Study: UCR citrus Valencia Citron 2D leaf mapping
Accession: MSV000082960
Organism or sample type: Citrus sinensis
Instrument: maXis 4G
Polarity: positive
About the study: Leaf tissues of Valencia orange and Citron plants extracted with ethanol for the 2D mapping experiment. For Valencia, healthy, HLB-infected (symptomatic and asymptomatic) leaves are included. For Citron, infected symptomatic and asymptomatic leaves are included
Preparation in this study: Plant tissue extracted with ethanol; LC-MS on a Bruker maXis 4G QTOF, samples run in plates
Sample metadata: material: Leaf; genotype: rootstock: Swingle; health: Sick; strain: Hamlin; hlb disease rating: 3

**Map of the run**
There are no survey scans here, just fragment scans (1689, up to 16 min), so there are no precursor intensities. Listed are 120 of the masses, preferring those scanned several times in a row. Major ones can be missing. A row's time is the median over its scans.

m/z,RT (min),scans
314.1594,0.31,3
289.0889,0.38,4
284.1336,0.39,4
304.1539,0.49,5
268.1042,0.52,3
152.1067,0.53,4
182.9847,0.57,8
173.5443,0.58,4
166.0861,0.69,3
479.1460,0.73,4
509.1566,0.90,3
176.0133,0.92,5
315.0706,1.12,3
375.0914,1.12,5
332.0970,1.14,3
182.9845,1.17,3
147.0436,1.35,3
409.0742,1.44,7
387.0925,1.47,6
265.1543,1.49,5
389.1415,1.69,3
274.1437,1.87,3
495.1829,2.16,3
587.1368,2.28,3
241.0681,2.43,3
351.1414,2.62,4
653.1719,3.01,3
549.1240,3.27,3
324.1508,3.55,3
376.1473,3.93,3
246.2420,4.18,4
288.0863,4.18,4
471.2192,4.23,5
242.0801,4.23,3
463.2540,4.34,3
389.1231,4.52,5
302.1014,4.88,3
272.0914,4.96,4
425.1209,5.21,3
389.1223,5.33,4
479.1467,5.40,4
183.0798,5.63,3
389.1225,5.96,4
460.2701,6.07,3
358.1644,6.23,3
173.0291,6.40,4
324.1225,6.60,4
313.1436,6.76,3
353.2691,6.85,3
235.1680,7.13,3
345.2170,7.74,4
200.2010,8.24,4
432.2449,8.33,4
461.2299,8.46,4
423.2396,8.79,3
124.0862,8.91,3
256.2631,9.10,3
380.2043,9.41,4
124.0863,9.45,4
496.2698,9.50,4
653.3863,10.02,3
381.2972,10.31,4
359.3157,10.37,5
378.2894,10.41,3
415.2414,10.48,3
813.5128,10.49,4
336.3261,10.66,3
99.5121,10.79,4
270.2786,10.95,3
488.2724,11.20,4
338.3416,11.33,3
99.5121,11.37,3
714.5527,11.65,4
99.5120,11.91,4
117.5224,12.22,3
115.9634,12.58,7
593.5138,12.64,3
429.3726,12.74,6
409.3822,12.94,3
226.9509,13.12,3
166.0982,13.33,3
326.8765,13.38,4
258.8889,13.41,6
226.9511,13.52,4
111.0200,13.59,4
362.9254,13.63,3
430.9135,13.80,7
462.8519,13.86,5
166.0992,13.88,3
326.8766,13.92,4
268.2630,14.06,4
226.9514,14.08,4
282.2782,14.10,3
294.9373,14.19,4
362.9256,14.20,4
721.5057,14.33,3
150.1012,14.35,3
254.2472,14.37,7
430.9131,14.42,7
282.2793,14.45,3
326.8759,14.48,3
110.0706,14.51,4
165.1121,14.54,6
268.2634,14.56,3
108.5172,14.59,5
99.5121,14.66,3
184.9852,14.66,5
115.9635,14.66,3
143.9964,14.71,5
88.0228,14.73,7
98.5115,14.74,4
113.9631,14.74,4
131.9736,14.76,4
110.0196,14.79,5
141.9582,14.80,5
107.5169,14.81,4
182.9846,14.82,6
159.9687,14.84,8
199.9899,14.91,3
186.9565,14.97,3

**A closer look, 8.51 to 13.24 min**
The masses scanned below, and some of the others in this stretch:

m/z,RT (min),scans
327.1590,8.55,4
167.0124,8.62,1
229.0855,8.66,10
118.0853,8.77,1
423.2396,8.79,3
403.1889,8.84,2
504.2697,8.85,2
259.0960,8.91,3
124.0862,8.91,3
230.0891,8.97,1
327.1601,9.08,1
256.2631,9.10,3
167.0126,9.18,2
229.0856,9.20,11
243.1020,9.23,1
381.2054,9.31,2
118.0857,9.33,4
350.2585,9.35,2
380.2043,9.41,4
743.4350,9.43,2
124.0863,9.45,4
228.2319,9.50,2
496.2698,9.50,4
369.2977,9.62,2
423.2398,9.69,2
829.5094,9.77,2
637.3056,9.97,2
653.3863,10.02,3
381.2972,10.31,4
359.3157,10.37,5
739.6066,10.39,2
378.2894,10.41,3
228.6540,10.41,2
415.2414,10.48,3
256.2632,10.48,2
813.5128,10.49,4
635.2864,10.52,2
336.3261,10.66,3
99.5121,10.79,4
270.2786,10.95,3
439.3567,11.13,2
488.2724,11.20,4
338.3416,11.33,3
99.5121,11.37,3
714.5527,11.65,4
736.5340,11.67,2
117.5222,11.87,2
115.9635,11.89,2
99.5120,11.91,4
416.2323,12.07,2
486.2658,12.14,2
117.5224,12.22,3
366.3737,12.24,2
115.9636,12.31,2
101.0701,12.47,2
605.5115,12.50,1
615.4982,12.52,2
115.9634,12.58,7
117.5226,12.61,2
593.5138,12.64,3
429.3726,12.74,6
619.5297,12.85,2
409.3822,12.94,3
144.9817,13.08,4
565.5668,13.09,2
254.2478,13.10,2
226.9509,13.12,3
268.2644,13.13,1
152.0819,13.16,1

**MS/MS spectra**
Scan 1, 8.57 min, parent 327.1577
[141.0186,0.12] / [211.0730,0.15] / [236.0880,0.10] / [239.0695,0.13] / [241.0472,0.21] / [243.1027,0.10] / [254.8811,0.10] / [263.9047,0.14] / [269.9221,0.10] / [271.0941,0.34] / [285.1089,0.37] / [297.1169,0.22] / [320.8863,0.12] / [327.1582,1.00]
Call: Best ion formula, uncertain: C20H23O4+.

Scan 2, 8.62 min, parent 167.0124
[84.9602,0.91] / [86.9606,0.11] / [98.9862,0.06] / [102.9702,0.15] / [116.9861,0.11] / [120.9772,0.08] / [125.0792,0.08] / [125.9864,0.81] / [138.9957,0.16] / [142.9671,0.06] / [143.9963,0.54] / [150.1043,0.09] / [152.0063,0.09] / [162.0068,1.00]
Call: Reads as inorganic or metal-containing ion.

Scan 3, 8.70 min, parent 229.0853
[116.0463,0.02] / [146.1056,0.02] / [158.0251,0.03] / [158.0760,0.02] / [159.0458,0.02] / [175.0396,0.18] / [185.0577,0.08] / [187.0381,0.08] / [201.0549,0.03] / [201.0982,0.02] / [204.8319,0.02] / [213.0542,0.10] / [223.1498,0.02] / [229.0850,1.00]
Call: Best ion formula, uncertain: C14H13O3+.
Fragment ions: 229.0850 C14H13O3+ precursor | 213.0542 C13H9O3+ | 201.0549 C12H9O3+ | 187.0381 C11H7O3+ | 175.0396 C10H7O3+
Candidates, with the chance of each: Marmesin, CC(C)(O)C1Cc2cc3ccc(=O)oc3cc2O1 as [M+H-H2O]+ (25%) | 2-prop-1-en-2-yl-2,3-dihydrofuro[2,3-g]chromen-6-one, C=C(C)C1Cc2cc3oc(=O)ccc3cc2O1 as [M+H]+ (5%) | none of these (70%)

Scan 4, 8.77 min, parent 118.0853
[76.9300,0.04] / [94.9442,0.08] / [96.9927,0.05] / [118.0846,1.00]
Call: Best ion formula, uncertain: C5H12NO2+. This scan alone may not settle the call.

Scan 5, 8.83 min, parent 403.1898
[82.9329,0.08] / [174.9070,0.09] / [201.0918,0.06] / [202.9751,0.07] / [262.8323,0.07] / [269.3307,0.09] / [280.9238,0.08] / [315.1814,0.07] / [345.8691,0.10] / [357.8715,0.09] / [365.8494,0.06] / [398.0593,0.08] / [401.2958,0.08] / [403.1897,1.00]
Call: Best ion formula, uncertain: C24H28NaO4+. Another ion of the same compound would help confirm this.

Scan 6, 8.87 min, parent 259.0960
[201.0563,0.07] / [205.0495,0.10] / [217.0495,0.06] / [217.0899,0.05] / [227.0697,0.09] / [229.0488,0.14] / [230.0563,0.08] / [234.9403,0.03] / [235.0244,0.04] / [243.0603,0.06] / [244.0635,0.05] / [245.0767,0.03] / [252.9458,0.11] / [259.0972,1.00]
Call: Composition C15H15O4+; not identified further.

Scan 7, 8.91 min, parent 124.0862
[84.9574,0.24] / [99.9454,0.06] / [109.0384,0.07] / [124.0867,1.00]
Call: Best ion formula, uncertain: C6H10N3+. This scan alone may not settle the call.

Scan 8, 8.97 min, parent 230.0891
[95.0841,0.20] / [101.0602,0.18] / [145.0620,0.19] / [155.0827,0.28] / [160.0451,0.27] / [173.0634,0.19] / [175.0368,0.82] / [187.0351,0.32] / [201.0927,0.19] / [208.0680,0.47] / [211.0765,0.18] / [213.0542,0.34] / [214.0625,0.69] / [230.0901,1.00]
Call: Best ion formula, uncertain: C14H13O3+. The selected precursor is its M+1 isotope peak.

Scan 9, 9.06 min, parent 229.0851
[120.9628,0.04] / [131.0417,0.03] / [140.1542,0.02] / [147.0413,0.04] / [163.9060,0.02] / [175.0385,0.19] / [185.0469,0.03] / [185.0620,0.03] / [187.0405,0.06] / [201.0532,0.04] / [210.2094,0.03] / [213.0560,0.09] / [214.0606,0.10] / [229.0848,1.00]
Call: Best ion formula, uncertain: C14H13O3+.
Fragment ions: 229.0848 C14H13O3+ precursor | 213.0560 C13H9O3+ | 201.0532 C12H9O3+ | 187.0405 C11H7O3+ | 175.0385 C10H7O3+
Candidates, with the chance of each: angenomalin, C=C(C)C1Cc2c(ccc3ccc(=O)oc23)O1 as [M+H]+ (10%) | Marmesin, CC(C)(O)C1Cc2cc3ccc(=O)oc3cc2O1 as [M+H-H2O]+ (6%) | Seselin, CC1(C)C=Cc2c(ccc3ccc(=O)oc23)O1 as [M+H]+ (4%) | none of these (80%)

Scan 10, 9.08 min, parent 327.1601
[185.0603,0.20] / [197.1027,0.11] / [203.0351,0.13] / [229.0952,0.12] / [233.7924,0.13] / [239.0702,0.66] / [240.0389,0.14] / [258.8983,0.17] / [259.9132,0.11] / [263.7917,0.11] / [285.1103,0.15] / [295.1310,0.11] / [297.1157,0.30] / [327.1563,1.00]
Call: Best ion formula, uncertain: C20H23O4+.

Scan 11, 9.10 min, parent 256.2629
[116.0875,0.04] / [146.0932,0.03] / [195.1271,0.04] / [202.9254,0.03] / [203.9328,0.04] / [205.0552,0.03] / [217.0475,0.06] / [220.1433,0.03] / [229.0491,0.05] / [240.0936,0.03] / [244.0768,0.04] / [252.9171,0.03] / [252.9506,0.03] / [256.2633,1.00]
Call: Best ion formula, uncertain: C16H34NO+. This scan alone may not settle the call.

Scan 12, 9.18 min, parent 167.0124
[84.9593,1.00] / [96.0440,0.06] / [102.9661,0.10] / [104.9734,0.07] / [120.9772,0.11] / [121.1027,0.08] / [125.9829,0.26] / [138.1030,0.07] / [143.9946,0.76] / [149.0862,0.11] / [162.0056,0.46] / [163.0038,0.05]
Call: Reads as inorganic or metal-containing ion.

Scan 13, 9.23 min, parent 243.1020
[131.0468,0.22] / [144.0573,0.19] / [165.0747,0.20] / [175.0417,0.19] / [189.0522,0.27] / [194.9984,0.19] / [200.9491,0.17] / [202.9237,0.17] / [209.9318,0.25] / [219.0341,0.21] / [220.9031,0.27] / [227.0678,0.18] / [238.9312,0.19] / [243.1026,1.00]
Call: Composition C15H15O3+; not identified further. This scan alone may not settle the call.

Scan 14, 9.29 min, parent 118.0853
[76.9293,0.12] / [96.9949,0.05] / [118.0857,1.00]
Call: Composition C5H12NO2+; not identified further. This scan alone may not settle the call.

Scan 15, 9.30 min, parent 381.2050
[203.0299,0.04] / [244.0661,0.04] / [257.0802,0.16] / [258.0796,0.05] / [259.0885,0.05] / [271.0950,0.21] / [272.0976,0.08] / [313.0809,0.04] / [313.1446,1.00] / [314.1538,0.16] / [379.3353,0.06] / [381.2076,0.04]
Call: Best ion formula, uncertain: C24H29O4+. This scan alone may not settle the call.
Fragment ions: 381.2076 C24H29O4+ precursor | 313.1446 C19H21O4+ | 271.0950 C16H15O4+ | 257.0802 C15H13O4+
Candidates for C24H28O4 [M+H]+, with the chance of each: Ponfolin, C=CC(C)(C)Oc1c2c(c(C(C)(C)C=C)c3oc(=O)ccc13)OC(C)(C)C=C2 (14%) | none of these (86%)

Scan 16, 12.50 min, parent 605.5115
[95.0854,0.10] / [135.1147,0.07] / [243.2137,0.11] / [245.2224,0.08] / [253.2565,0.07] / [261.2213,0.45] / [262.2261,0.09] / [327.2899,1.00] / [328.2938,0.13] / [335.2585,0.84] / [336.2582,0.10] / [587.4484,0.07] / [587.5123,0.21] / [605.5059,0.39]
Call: Ion C38H69O5+, likely [M+H]+ of C38H68O5; structure open. Class: Glycerolipids. This scan alone may not settle the call.
Fragment ions: 335.2585 C21H35O3+ | 327.2899 C20H39O3+ | 261.2213 C18H29O+ | 95.0854 C7H11+

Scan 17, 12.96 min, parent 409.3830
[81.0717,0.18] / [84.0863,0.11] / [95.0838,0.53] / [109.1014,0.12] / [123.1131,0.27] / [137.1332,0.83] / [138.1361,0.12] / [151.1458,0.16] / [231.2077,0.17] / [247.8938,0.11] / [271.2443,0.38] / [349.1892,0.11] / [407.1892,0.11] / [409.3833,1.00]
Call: Best ion formula, uncertain: C30H49+.

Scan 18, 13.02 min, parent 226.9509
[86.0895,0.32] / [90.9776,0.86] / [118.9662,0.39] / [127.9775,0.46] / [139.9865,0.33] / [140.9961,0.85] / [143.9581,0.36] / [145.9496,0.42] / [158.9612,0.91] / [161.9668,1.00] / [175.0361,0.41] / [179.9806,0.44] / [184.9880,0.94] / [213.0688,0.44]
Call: Reads as salt cluster ion. This scan alone may not settle the call.

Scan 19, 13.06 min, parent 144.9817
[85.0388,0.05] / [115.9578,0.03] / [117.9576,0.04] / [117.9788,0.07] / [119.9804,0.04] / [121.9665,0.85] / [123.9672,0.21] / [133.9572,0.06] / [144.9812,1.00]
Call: Reads as inorganic or metal-containing ion.

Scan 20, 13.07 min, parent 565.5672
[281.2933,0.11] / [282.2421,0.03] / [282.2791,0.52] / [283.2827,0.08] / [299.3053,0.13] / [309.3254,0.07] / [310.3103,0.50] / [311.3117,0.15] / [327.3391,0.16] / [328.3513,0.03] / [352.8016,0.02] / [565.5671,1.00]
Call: [M+H]+ of C36H72N2O2; probably N-[2-(hexadecanoylamino)ethyl]octadecanamide, CCCCCCCCCCCCCCCCCC(=O)NCCNC(=O)CCCCCCCCCCCCCCC or a near isomer.
Fragment ions: 565.5671 C36H73N2O2+ precursor | 327.3391 C20H43N2O+ | 310.3103 C20H40NO+ | 309.3254 C20H41N2+ | 299.3053 C18H39N2O+ | 282.2791 C18H36NO+ | 282.2421 C17H32NO2+ | 281.2933 C18H37N2+

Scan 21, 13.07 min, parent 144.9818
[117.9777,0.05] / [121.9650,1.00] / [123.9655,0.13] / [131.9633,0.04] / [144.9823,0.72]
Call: Reads as inorganic or metal-containing ion.

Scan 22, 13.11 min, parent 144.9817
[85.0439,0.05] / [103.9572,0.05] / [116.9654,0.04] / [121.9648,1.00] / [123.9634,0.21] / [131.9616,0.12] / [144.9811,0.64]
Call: Reads as inorganic or metal-containing ion.

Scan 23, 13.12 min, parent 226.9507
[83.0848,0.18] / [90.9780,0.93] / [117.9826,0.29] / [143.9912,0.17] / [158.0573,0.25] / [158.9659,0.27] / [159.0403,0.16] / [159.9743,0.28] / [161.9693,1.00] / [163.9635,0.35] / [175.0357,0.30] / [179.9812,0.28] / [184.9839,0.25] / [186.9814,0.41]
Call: Reads as salt cluster ion. This scan alone may not settle the call.

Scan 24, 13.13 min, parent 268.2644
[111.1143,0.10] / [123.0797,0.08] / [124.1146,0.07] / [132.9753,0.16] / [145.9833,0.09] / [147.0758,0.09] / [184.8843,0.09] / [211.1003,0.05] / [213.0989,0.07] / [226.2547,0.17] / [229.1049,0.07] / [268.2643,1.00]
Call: Best ion formula, uncertain: C17H34NO+. This scan alone may not settle the call.

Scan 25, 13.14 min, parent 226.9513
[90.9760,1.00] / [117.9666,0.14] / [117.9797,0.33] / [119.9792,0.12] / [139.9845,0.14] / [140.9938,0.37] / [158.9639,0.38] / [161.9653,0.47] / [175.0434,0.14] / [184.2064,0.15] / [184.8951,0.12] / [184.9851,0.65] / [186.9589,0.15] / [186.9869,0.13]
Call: Reads as salt cluster ion. This scan alone may not settle the call.

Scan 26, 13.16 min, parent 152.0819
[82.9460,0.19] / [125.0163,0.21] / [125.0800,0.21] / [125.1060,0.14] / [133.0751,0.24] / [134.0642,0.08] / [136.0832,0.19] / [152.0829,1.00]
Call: Best ion formula, uncertain: C7H10N3O+. This scan alone may not settle the call.

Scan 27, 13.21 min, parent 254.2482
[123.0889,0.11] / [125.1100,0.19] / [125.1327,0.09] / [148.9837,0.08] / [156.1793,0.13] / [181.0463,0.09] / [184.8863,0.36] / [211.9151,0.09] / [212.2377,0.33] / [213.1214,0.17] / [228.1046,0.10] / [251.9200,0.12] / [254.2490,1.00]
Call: Losses from the precursor: C2H2O to 212.2377. By mass alone: 125.1327 C9H17+. No formula scored well. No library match.

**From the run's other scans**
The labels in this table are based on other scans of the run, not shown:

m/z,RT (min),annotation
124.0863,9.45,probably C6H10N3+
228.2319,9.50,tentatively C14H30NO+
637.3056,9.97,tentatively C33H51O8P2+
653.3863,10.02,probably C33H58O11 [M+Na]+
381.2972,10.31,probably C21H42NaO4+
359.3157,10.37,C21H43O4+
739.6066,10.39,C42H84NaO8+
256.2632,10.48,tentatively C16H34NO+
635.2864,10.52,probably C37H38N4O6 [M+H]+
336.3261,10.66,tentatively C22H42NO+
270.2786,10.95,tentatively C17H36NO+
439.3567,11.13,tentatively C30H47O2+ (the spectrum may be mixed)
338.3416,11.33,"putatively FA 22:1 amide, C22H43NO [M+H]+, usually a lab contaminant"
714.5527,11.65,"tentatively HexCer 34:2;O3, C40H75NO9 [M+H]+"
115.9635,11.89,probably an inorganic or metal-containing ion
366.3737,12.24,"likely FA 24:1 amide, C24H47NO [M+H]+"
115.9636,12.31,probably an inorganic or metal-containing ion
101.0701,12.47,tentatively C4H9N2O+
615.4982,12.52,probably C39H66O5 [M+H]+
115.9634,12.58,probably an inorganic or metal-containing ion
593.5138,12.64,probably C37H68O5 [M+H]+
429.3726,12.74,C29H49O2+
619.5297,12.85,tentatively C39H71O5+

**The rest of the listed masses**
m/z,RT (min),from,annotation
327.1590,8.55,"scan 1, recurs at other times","tentatively C20H23O4+ (perhaps background, or a peak's tail)"
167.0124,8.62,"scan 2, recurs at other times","probably an inorganic or metal-containing ion (perhaps background, or a peak's tail)"
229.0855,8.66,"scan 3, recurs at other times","tentatively C14H13O3+ (perhaps background, or a peak's tail)"
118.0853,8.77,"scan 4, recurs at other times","tentatively C5H12NO2+ (perhaps background, or a peak's tail)"
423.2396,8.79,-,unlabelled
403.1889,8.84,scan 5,tentatively C24H28NaO4+
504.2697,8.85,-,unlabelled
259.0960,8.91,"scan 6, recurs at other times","probably C15H15O4+ (perhaps background, or a peak's tail)"
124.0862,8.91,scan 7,tentatively C6H10N3+
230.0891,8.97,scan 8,perhaps an isotope peak of C14H13O3+
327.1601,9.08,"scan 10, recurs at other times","tentatively C20H23O4+ (perhaps background, or a peak's tail)"
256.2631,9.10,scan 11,tentatively C16H34NO+
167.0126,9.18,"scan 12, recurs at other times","probably an inorganic or metal-containing ion (perhaps background, or a peak's tail)"
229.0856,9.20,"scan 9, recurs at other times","tentatively C14H13O3+ (perhaps background, or a peak's tail)"
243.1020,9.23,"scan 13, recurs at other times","probably C15H15O3+ (perhaps background, or a peak's tail)"
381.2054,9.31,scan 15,tentatively C24H29O4+
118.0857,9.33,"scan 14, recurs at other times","probably C5H12NO2+ (perhaps background, or a peak's tail)"
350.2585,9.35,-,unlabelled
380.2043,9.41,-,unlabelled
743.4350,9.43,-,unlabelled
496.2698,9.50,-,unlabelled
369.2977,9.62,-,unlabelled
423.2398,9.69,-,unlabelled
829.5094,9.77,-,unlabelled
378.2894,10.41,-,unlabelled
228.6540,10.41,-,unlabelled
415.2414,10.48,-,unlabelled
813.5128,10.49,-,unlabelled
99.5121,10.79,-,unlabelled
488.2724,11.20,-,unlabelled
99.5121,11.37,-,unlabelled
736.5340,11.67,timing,probably [M+Na]+ of the molecule that gives 714.5527 (tentatively HexCer 34:2;O3)
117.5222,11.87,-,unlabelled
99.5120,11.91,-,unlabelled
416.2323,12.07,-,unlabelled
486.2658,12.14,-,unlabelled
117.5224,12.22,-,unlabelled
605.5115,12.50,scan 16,probably C38H68O5 [M+H]+
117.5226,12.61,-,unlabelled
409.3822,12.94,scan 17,tentatively C30H49+
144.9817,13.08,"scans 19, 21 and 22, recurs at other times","probably an inorganic or metal-containing ion (perhaps background, or a peak's tail)"
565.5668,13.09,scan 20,"likely N-[2-(hexadecanoylamino)ethyl]octadecanamide or an isomer, C36H72N2O2 [M+H]+, usually a lab contaminant"
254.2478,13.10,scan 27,unlabelled
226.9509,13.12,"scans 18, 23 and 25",probably a salt cluster ion
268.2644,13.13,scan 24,tentatively C17H34NO+
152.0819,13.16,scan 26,tentatively C7H10N3O+

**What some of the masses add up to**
- At 11.65 min, 2 masses probably come from one molecule, tentatively HexCer 34:2;O3 (C40H75NO9): 714.5527 [M+H]+ and 736.5340 [M+Na]+.